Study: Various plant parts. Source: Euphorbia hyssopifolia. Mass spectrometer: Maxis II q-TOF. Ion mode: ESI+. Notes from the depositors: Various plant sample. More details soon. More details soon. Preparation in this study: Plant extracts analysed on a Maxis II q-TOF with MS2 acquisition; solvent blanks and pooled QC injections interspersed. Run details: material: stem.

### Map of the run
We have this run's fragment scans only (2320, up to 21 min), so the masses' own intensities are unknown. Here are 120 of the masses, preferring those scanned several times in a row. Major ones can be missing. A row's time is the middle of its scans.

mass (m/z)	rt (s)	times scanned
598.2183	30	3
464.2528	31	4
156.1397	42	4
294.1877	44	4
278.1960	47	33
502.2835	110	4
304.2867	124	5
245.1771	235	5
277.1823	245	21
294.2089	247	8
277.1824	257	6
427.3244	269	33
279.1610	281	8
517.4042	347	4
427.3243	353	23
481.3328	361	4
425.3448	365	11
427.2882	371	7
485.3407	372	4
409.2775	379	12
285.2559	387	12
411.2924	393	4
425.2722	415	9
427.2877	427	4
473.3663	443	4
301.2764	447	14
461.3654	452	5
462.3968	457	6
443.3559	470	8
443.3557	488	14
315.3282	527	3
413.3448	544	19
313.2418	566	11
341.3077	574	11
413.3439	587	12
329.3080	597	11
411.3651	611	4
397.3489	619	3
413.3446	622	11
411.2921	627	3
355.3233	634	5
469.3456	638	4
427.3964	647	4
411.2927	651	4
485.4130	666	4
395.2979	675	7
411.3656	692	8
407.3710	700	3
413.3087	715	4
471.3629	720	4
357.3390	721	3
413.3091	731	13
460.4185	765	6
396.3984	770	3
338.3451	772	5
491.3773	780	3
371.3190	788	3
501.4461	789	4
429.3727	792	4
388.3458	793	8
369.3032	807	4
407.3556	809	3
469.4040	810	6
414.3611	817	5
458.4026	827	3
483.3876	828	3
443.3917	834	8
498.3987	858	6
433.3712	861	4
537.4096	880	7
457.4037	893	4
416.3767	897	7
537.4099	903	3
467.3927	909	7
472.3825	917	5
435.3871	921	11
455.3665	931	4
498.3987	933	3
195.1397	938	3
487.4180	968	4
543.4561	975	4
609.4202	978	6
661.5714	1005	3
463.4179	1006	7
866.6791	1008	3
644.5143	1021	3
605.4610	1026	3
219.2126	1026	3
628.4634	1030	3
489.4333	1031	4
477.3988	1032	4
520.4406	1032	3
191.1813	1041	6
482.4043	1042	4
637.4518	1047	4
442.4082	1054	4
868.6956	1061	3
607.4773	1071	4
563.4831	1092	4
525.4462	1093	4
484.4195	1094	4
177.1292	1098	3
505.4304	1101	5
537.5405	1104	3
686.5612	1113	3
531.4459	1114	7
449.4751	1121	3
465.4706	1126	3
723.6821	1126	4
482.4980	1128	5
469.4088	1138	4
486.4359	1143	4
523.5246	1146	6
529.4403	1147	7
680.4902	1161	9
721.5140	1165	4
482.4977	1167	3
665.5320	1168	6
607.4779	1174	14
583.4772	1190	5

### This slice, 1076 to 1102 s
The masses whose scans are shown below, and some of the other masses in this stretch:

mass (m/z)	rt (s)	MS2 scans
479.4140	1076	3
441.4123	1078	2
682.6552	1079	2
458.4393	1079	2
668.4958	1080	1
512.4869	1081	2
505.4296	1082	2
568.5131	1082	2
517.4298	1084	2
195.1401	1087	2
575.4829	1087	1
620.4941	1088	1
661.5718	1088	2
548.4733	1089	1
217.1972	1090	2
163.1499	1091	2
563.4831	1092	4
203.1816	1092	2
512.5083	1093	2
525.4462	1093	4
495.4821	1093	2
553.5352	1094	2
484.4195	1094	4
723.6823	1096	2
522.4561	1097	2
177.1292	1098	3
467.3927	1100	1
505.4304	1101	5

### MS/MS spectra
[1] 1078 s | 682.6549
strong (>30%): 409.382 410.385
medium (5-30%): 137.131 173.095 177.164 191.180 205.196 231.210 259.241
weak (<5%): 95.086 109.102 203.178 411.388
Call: Likely formula C46H80O2 ([M+NH4]+, ion C46H84NO2+).

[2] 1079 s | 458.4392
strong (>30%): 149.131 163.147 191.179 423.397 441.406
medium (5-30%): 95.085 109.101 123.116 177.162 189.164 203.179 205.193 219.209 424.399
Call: Ion formula C31H56NO+; adduct and structure open.

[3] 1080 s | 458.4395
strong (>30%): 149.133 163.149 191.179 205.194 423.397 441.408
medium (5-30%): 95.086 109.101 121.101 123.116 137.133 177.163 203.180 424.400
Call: Ion formula C31H56NO+; adduct and structure open.

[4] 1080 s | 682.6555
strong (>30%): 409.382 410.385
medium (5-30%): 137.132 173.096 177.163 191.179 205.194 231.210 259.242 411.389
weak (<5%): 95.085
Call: Likely formula C46H80O2 ([M+NH4]+, ion C46H84NO2+).

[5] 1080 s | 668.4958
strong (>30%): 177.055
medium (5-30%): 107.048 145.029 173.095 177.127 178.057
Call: Best ion formula, uncertain: C41H66NO6+.

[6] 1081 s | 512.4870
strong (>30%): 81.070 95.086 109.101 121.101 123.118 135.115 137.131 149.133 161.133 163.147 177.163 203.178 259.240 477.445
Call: Mass differences fit H2O + NH3 to 477.445. Likely formula C35H58O ([M+NH4]+, ion C35H62NO+).

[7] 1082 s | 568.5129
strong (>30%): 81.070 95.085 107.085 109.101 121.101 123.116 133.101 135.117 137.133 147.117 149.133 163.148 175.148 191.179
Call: Likely formula C38H62O2 ([M+NH4]+, ion C38H66NO2+).

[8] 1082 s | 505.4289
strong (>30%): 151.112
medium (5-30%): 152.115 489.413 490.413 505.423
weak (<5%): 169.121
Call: Small ions: 151.112 C10H15O+. Tentative formulas, best first: C32H57O4+, score 0.70. The first would be C32H56O4 as [M+H]+.

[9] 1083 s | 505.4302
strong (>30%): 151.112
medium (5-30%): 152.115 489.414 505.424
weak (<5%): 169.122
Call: Small ions: 151.112 C10H15O+. Tentative formulas, best first: C32H57O4+, score 0.64. The first would be C32H56O4 as [M+H]+.

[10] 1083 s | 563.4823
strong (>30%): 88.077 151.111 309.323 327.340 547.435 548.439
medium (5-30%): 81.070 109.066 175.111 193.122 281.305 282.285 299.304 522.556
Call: Small ions: 81.070 C6H9+.

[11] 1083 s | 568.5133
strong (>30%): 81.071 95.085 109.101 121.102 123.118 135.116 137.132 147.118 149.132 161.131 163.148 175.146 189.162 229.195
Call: Likely formula C38H62O2 ([M+NH4]+, ion C38H66NO2+).

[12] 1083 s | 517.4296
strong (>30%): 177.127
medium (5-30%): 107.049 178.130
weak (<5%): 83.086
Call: Small ions: 107.049 C7H7O+. Tentative formulas, best first: C33H57O4+, score 0.87. The first would be C33H56O4 as [M+H]+.

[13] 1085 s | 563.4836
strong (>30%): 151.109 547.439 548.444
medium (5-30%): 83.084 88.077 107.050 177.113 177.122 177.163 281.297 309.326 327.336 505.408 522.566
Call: Unassigned.

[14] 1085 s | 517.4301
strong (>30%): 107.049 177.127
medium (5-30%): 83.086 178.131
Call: Small ions: 107.049 C7H7O+, 83.086 C6H11+. Tentative formulas, best first: C33H57O4+, score 0.83. The first would be C33H56O4 as [M+H]+.

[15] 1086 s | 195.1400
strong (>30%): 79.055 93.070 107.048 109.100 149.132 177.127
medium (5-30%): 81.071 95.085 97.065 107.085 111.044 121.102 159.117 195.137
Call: Mass differences fit H2O to 177.127, 2 H2O to 159.117. Likely formula C12H18O2 ([M+H]+, ion C12H19O2+).

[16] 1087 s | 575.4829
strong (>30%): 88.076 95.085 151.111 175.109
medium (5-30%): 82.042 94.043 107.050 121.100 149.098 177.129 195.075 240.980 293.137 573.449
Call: Small ions: 95.085 C7H11+, 88.076 C4H10NO+.

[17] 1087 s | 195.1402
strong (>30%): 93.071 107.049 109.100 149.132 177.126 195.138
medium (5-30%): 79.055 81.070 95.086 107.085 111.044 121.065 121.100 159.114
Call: Likely formula C12H18O2 ([M+H]+, ion C12H19O2+).

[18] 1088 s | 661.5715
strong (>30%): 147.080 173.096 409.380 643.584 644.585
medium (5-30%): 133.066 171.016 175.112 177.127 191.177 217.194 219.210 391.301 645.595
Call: Unassigned.

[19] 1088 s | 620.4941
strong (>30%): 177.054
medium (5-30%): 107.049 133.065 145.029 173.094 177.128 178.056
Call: Best ion formula, uncertain: C37H66NO6+.

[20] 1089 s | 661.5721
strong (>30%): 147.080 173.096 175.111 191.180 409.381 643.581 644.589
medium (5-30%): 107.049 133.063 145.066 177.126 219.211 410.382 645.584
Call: Unknown.

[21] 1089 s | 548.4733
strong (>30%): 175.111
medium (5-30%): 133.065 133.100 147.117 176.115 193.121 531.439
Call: Likely formula C34H58O4 ([M+NH4]+, ion C34H62NO4+).

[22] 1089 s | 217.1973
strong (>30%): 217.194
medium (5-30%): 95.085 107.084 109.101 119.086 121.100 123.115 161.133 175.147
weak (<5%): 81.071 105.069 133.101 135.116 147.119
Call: Mass differences fit C4H8 to 161.133. Ion formula C16H25+; adduct and structure open. A better scan would help confirm this.

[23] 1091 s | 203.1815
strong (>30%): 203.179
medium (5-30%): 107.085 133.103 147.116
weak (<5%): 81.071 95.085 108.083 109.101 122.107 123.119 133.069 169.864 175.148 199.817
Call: Mass differences fit C2H4 to 175.148. Likely formula C15H24O ([M+H-H2O]+, ion C15H23+). A better scan would help confirm this.
Chance of each structure for C15H24O [M+H-H2O]+: CC1CCCC2(C)CC=C(C(C)(C)O)C=C12: 7% | Cyperol, C=C(C)C1CCC2(C)CCC(O)C(C)=C2C1: 3% | not listed: 90%

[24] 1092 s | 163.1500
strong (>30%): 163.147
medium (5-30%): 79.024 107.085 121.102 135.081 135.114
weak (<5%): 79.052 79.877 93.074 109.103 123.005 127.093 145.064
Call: Mass differences fit C4H8 to 107.085. Ion formula C12H19+; adduct and structure open. A better scan would help confirm this.

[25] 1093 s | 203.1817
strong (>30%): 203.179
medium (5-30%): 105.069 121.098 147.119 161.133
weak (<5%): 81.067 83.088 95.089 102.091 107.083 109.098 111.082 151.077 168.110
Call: Mass differences fit C3H6 to 161.133. Best ion formula, uncertain: C15H23+.

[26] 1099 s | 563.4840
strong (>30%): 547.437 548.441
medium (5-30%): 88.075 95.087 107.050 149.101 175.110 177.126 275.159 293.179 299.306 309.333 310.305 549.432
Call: Best ion formula, uncertain: C34H63N2O4+. This ion alone may not settle the call. Much of the strong signal is not assigned to this ion.

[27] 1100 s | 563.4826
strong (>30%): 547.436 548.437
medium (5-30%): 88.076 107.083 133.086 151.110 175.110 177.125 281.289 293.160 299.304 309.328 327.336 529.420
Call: Best ion formula, uncertain: C34H63N2O4+. This ion alone may not settle the call. Much of the strong signal is not assigned to this ion.

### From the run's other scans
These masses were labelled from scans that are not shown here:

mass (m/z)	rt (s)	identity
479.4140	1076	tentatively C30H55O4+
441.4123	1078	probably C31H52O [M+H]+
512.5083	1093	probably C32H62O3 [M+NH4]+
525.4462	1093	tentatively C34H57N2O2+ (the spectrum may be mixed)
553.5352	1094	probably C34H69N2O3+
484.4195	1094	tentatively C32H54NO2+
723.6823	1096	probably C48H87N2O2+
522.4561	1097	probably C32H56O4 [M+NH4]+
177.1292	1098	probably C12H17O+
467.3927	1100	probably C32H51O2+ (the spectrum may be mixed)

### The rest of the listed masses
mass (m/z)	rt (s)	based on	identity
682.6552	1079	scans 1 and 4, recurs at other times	probably C46H80O2 [M+NH4]+ (perhaps background, or a peak's tail)
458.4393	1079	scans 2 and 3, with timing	probably [M+NH4]+ of the molecule that gives 441.4123 (C31H52O)
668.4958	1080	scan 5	tentatively C41H66NO6+
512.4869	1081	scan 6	probably C35H58O [M+NH4]+
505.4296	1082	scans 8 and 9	unlabelled
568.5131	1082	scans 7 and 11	probably C38H62O2 [M+NH4]+
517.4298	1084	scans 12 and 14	unlabelled
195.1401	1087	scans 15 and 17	probably C12H18O2 [M+H]+
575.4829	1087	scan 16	unlabelled
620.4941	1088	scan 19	tentatively C37H66NO6+
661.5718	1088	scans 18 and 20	unlabelled
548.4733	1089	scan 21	probably C34H58O4 [M+NH4]+
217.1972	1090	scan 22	probably C16H25+
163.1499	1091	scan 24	probably C12H19+
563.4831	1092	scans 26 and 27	tentatively C34H63N2O4+ (the spectrum may be mixed)
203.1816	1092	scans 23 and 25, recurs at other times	probably C15H24O [M+H-H2O]+ (perhaps background, or a peak's tail)
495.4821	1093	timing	probably [M+H]+ of the molecule that gives 512.5083 (C32H62O3)
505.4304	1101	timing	probably [M+H]+ of the molecule that gives 522.4561 (C32H56O4)

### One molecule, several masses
- At 1078 s, 2 masses probably come from one molecule, C31H52O: 441.4123 [M+H]+ and 458.4393 [M+NH4]+.
- At 1093 s, 2 masses probably come from one molecule, C32H62O3: 512.5083 [M+NH4]+ and 495.4821 [M+H]+.
- At 1097 s, 2 masses probably come from one molecule, C32H56O4: 522.4561 [M+NH4]+ and 505.4304 [M+H]+.